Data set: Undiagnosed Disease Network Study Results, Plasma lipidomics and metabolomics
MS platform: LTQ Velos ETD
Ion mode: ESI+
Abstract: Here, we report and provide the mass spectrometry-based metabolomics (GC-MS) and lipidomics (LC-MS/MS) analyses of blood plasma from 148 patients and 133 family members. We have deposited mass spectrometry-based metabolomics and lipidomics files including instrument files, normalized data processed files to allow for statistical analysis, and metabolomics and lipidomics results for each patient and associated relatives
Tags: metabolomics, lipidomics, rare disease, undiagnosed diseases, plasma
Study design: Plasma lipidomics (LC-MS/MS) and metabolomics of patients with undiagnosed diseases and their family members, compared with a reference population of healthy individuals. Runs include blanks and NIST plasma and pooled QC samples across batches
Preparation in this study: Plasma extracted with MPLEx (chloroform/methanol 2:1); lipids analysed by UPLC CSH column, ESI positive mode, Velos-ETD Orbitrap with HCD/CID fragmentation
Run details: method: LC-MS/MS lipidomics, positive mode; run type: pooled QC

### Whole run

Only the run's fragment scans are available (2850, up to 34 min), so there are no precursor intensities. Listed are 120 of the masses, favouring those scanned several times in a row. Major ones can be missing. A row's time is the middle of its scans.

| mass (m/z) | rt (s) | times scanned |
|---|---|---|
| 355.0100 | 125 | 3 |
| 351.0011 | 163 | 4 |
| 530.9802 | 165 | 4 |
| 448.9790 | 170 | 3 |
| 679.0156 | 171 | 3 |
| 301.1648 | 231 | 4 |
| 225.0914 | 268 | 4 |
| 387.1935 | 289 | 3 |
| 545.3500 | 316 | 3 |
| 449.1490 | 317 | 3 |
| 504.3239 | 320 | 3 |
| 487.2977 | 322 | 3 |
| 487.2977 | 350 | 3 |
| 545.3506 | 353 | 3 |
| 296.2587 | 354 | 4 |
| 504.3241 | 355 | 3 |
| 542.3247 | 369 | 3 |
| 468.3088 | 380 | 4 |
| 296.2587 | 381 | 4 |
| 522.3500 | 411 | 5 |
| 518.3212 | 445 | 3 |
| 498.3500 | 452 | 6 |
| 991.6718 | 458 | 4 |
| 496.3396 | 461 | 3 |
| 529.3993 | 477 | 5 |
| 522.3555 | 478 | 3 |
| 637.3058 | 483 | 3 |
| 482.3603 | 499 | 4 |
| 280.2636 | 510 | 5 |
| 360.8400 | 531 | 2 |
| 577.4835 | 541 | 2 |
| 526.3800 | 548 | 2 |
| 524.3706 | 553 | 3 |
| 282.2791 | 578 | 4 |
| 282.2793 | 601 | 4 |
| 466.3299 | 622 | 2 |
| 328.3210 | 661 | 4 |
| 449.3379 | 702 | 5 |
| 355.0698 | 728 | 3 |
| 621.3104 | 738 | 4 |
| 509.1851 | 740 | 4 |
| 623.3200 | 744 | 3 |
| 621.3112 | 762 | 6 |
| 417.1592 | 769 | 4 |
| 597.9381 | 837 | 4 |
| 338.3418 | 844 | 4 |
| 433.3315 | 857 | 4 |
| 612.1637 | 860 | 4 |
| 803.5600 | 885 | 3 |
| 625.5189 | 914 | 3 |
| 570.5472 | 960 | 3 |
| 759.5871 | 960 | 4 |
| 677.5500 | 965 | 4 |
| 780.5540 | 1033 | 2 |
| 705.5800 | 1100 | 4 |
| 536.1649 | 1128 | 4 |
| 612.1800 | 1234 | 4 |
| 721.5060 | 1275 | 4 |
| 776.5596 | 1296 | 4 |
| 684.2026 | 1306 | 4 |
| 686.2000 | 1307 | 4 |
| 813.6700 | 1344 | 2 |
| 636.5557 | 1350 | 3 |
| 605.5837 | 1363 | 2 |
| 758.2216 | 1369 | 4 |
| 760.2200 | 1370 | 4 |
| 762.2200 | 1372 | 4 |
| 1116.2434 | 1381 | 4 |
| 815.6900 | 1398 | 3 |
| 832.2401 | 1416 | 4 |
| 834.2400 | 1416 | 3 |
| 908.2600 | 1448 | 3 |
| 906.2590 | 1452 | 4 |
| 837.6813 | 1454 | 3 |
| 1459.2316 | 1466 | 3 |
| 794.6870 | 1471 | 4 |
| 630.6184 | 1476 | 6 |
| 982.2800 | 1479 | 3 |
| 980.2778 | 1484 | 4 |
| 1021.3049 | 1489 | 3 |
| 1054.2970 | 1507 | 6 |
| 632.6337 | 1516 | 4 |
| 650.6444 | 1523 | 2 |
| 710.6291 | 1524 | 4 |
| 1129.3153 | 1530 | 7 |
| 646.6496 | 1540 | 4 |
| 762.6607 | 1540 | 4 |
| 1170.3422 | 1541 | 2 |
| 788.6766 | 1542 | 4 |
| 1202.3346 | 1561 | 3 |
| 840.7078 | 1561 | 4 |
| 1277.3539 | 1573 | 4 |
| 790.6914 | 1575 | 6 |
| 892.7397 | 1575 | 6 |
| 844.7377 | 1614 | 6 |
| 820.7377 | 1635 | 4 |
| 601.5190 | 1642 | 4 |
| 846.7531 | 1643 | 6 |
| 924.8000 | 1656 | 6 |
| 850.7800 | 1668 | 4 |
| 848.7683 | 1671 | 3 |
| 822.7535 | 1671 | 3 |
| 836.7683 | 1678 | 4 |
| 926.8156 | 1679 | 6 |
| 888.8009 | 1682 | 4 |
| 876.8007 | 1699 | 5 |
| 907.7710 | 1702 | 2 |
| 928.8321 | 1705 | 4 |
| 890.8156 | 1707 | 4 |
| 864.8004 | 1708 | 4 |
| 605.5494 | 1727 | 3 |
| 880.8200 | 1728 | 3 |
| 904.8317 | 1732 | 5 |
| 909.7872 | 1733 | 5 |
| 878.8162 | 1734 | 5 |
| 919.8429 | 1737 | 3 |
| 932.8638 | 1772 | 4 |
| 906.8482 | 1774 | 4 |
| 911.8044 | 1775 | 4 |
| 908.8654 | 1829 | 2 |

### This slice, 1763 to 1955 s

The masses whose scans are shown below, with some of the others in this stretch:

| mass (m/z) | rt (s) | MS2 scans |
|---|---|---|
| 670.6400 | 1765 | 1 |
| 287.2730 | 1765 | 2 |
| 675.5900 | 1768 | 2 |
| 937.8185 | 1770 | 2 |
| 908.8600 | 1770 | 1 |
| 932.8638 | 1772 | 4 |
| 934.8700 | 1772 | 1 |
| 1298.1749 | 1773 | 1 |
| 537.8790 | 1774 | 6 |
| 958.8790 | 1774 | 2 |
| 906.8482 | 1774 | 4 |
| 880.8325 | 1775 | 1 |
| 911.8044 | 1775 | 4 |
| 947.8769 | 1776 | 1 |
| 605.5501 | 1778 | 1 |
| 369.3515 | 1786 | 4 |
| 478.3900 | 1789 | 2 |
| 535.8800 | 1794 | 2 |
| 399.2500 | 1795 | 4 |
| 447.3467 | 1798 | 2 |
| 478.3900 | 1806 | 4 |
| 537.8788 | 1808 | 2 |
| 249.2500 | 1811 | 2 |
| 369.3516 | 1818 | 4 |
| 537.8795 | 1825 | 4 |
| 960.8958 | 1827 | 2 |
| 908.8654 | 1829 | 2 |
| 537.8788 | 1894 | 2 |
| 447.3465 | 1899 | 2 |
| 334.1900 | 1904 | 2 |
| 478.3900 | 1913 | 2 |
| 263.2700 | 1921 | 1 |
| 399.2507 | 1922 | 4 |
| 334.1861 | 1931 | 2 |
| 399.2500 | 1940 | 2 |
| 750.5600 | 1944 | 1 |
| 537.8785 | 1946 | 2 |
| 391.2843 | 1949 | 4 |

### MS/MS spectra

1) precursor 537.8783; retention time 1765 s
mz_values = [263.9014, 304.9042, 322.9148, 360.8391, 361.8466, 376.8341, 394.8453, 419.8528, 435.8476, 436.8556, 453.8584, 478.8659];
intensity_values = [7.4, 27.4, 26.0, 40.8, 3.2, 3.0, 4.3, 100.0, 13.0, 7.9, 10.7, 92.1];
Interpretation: Likely inorganic or metal-containing ion. Confidence 0.80.

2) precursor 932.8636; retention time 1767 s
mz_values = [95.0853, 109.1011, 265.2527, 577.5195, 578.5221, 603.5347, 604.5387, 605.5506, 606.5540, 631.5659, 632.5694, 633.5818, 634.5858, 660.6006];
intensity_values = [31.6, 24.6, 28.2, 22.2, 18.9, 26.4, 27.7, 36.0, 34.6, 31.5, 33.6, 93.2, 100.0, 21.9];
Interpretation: triacylglycerol; TG 56:2; C59H110O6; [M+NH4]+. Only the total of carbons and double bonds is known.
Annotated peaks:
633.5818 C41H77O4+
631.5659 C41H75O4+
605.5506 C39H73O4+
603.5347 C39H71O4+
577.5195 C37H69O4+
265.2527 C18H33O+
109.1011 C8H13+
95.0853 C7H11+

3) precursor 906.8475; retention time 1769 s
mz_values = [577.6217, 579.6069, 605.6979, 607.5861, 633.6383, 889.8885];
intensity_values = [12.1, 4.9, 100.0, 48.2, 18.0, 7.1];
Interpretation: C57H112NO6+; most likely C57H108O6 as [M+NH4]+. No structure assigned. A better scan would help confirm this. Confidence 0.72.
Annotated peaks:
605.6979 C43H89+
579.6069 C39H79O2+

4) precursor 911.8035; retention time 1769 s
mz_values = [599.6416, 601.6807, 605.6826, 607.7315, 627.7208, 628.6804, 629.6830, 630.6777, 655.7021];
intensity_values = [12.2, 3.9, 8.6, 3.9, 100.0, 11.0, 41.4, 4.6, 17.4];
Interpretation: Comes out with scan 3, and together they fit one molecule, C57H108O6, as [M+NH4]+ there and [M+Na]+ here. The ion is then C57H108NaO6+.

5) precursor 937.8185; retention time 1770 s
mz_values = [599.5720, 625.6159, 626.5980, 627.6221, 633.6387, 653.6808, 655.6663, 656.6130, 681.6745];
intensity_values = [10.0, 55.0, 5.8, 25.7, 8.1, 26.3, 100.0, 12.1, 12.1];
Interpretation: Appears at about the same time as scan 2, and the two masses fit one molecule, C59H110O6, as [M+NH4]+ there and [M+Na]+ here. That would make the ion C59H110NaO6+.

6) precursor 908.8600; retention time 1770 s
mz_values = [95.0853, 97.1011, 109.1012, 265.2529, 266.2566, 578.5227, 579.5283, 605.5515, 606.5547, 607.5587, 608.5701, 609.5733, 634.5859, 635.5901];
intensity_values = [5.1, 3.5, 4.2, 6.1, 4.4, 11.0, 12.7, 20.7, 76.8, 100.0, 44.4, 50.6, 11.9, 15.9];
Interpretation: The ion is C57H114NO6+. A better scan would help confirm this.

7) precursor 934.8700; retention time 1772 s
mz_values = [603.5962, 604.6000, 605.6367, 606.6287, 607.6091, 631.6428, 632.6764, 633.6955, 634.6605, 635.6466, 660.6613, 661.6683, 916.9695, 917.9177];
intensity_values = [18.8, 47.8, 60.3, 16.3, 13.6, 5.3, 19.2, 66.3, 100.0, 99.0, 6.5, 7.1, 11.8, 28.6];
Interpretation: Ion formula probably C59H114NO6+. The selected precursor is its M+2 isotope peak.

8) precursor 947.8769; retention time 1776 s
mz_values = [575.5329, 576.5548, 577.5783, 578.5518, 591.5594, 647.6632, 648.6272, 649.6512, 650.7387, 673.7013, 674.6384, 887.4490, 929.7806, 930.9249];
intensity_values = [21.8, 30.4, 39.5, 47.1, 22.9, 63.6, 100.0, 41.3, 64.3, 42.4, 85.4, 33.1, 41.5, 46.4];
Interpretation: Ion formula probably C59H115N2O6+. A better scan would help confirm this.

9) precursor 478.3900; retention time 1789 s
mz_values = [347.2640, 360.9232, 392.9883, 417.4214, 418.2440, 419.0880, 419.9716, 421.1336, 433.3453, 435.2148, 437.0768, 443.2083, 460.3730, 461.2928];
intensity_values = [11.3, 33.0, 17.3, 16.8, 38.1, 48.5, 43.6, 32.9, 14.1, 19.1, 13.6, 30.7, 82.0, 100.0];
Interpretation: Ion formula probably C29H52NO4+. A better scan would help confirm this.

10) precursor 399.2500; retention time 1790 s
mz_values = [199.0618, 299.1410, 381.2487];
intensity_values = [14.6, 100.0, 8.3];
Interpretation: The ion is C18H40O7P+. A better scan would help confirm this. Some main peaks are unassigned, so the spectrum may be mixed.

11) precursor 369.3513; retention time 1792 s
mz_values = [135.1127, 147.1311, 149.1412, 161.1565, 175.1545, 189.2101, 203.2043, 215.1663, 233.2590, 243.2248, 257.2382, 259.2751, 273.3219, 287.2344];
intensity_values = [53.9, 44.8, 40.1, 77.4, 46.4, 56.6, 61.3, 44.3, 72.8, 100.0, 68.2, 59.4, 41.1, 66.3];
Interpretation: Ion formula probably C27H45+. A better scan would help confirm this. Some main peaks are unassigned, so the spectrum may be mixed.

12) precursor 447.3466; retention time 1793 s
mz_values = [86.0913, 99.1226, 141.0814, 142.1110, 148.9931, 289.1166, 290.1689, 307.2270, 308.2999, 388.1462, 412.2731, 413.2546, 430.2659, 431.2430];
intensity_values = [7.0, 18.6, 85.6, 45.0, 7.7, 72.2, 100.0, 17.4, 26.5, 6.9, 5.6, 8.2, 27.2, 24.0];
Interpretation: Ion formula probably C28H47O4+. Some main peaks are unassigned, so the spectrum may be mixed.

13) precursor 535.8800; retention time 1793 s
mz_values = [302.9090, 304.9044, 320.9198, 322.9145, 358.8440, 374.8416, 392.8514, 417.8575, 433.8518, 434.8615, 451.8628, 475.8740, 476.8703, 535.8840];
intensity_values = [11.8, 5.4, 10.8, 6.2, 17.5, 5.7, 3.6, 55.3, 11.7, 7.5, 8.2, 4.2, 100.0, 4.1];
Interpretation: Likely inorganic or metal-containing ion. Confidence 0.80.

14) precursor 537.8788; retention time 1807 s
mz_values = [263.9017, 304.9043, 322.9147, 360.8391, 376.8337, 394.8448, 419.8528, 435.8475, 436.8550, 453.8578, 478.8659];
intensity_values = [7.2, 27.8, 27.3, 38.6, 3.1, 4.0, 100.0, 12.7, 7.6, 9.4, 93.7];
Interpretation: Likely inorganic or metal-containing ion. Confidence 0.80.

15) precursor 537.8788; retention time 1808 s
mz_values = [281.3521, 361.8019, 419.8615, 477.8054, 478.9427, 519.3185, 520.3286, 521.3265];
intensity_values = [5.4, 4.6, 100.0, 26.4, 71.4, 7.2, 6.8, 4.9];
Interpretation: Likely inorganic or metal-containing ion. Confidence 0.80.

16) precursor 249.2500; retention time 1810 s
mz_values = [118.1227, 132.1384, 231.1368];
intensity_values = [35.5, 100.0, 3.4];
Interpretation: No confident match or formula.

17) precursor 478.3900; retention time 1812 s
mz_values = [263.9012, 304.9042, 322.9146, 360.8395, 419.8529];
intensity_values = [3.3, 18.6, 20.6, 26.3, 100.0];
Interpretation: Ion formula probably C29H52NO4+. A better scan would help confirm this. Some main peaks are unassigned, so the spectrum may be mixed.

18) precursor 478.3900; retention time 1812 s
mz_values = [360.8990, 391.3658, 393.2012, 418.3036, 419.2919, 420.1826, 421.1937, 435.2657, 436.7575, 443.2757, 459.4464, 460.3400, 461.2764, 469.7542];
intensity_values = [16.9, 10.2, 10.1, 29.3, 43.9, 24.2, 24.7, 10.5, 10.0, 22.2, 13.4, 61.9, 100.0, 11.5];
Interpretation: Ion formula probably C29H52NO4+. A better scan would help confirm this. Some main peaks are unassigned, so the spectrum may be mixed.

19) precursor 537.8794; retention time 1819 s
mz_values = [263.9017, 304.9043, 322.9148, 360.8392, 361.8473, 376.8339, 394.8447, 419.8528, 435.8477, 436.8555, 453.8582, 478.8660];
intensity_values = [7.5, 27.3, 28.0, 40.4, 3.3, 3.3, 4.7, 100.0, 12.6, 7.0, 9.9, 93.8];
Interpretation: Likely inorganic or metal-containing ion. Confidence 0.80.

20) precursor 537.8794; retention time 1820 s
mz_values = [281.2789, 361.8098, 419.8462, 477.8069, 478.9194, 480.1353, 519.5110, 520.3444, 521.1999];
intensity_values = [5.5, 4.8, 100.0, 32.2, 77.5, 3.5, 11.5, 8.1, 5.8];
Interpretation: Likely inorganic or metal-containing ion. Confidence 0.65.

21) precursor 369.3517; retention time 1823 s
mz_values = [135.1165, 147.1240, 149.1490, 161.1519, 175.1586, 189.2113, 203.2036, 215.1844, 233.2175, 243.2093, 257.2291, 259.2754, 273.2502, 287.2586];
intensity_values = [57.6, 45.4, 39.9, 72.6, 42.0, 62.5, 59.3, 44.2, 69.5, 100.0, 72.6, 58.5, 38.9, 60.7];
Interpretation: Ion formula probably C27H45+. A better scan would help confirm this. Some main peaks are unassigned, so the spectrum may be mixed.

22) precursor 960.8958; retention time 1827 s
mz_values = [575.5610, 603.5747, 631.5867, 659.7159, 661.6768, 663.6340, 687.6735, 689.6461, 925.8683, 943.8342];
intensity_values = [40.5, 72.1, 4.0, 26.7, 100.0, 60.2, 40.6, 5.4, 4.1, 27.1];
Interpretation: Ion formula probably C61H118NO6+.

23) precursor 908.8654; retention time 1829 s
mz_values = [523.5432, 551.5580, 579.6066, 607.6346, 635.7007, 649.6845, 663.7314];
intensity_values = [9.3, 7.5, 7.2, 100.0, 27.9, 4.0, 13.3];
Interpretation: The ion is C57H114NO6+. A better scan would help confirm this.

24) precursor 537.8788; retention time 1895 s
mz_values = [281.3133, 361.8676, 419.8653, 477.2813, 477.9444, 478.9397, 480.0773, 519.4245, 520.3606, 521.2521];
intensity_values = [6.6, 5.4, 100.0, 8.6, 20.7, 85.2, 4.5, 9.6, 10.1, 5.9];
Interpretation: Likely inorganic or metal-containing ion. A better scan would help confirm this. Confidence 0.78.

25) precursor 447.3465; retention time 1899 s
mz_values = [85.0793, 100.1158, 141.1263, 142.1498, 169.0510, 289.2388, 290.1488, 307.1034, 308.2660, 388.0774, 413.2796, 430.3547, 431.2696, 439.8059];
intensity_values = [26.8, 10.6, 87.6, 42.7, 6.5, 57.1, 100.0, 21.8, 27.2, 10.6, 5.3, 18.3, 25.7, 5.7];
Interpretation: Ion formula probably C28H47O4+.

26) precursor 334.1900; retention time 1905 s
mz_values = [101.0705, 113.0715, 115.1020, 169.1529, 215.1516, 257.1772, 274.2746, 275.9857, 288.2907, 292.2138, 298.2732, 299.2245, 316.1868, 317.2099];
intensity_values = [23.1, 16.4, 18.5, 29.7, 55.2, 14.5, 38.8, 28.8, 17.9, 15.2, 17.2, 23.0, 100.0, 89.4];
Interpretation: Small ions: 113.0715 C5H9N2O+, 101.0705 C4H9N2O+.

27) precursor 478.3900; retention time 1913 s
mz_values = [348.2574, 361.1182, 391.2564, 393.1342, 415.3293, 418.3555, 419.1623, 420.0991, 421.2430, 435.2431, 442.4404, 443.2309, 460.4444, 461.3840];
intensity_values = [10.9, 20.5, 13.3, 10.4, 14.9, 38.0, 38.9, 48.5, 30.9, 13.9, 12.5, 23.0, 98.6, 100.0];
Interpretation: Ion formula probably C29H52NO4+. A better scan would help confirm this.

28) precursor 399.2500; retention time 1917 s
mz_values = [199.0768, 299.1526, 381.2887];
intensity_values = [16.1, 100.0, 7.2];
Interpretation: The ion is C18H40O7P+. A better scan would help confirm this. Some main peaks are unassigned, so the spectrum may be mixed.

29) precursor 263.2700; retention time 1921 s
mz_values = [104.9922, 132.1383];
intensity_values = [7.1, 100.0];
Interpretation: Ion formula probably C14H35N2O2+. Confidence 0.74.
Annotated peaks:
132.1383 C7H18NO+

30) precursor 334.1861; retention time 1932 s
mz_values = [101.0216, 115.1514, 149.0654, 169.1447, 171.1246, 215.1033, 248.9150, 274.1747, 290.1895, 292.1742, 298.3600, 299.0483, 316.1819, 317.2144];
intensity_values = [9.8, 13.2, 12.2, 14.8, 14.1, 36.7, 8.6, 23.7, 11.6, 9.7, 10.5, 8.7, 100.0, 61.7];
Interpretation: Small ions: 169.1447 C8H17N4+.

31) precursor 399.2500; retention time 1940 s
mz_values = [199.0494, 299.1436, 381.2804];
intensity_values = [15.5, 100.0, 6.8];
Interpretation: The ion is C18H40O7P+. A better scan would help confirm this. Some main peaks are unassigned, so the spectrum may be mixed.

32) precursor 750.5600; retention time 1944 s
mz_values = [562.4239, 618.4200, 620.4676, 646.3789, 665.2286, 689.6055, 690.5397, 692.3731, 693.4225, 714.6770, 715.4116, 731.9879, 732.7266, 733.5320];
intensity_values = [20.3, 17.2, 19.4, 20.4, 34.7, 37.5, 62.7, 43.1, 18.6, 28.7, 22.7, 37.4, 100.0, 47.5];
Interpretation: Mass differences fit NH3 to 733.5320, C2H4O2 to 690.5397.

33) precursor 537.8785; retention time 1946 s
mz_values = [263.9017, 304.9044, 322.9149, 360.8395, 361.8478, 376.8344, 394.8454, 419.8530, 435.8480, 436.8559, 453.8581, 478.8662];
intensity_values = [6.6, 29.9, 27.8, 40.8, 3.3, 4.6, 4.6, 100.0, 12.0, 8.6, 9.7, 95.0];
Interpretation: Likely inorganic or metal-containing ion. Confidence 0.80.

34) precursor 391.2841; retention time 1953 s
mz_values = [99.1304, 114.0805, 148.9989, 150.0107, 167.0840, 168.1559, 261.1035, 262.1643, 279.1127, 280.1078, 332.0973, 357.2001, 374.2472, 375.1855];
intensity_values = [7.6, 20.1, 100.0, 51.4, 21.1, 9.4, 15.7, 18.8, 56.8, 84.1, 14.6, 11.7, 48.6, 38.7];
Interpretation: Ion formula probably C24H39O4+. A better scan would help confirm this. Some main peaks are unassigned, so the spectrum may be mixed.

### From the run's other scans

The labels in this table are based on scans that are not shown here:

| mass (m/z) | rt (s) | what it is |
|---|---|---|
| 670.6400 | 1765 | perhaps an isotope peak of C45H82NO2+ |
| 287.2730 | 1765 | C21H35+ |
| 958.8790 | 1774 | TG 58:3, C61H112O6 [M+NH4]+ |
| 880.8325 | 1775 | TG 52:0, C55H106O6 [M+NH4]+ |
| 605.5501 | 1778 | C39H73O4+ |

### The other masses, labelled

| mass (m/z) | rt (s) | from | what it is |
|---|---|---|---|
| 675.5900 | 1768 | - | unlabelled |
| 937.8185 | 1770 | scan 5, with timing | probably [M+Na]+ of the molecule that gives 932.8638 (TG 56:2) |
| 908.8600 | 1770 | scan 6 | probably C57H114NO6+ |
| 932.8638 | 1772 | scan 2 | TG 56:2, C59H110O6 [M+NH4]+ |
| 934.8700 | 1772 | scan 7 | perhaps an isotope peak of C59H114NO6+ |
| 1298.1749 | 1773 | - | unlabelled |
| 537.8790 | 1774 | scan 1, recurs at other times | probably an inorganic or metal-containing ion (perhaps background, or a peak's tail) |
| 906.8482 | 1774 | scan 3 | probably C57H108O6 [M+NH4]+ |
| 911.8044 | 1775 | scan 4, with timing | probably [M+Na]+ of the molecule that gives 906.8482 (C57H108O6) |
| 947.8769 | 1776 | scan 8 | tentatively C59H115N2O6+ |
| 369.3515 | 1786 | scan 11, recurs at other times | tentatively C27H45+ (the spectrum may be mixed) (perhaps background, or a peak's tail) |
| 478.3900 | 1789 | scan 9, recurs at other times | tentatively C29H52NO4+ (perhaps background, or a peak's tail) |
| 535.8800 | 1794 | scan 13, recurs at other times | probably an inorganic or metal-containing ion (perhaps background, or a peak's tail) |
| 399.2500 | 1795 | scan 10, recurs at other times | probably C18H40O7P+ (the spectrum may be mixed) (perhaps background, or a peak's tail) |
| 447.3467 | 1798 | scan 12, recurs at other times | tentatively C28H47O4+ (the spectrum may be mixed) (perhaps background, or a peak's tail) |
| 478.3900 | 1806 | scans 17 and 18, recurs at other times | tentatively C29H52NO4+ (the spectrum may be mixed) (perhaps background, or a peak's tail) |
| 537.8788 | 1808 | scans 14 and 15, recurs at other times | probably an inorganic or metal-containing ion (perhaps background, or a peak's tail) |
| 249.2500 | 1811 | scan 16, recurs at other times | unlabelled (perhaps background, or a peak's tail) |
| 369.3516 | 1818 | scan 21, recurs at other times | tentatively C27H45+ (the spectrum may be mixed) (perhaps background, or a peak's tail) |
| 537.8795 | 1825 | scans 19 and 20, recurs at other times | probably an inorganic or metal-containing ion (perhaps background, or a peak's tail) |
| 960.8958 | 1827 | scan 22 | tentatively C61H118NO6+ |
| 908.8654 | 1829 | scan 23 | probably C57H114NO6+ |
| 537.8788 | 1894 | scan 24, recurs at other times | probably an inorganic or metal-containing ion (perhaps background, or a peak's tail) |
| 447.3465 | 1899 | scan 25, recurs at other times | tentatively C28H47O4+ (perhaps background, or a peak's tail) |
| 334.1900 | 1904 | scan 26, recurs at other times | unlabelled (perhaps background, or a peak's tail) |
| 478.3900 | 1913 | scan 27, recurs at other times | tentatively C29H52NO4+ (perhaps background, or a peak's tail) |
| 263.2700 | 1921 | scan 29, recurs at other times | tentatively C14H35N2O2+ (perhaps background, or a peak's tail) |
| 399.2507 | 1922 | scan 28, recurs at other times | probably C18H40O7P+ (the spectrum may be mixed) (perhaps background, or a peak's tail) |
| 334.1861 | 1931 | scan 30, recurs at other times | unlabelled (perhaps background, or a peak's tail) |
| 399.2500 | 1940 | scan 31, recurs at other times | probably C18H40O7P+ (the spectrum may be mixed) (perhaps background, or a peak's tail) |
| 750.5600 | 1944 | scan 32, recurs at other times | unlabelled (perhaps background, or a peak's tail) |
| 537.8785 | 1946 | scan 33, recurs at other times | probably an inorganic or metal-containing ion (perhaps background, or a peak's tail) |
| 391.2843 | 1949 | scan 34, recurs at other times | tentatively C24H39O4+ (the spectrum may be mixed) (perhaps background, or a peak's tail) |

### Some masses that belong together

- At 1772 s, 2 masses probably come from one molecule, TG 56:2 (C59H110O6): 932.8638 [M+NH4]+ and 937.8185 [M+Na]+.
- At 1774 s, 2 masses probably come from one molecule, C57H108O6: 906.8482 [M+NH4]+ and 911.8044 [M+Na]+.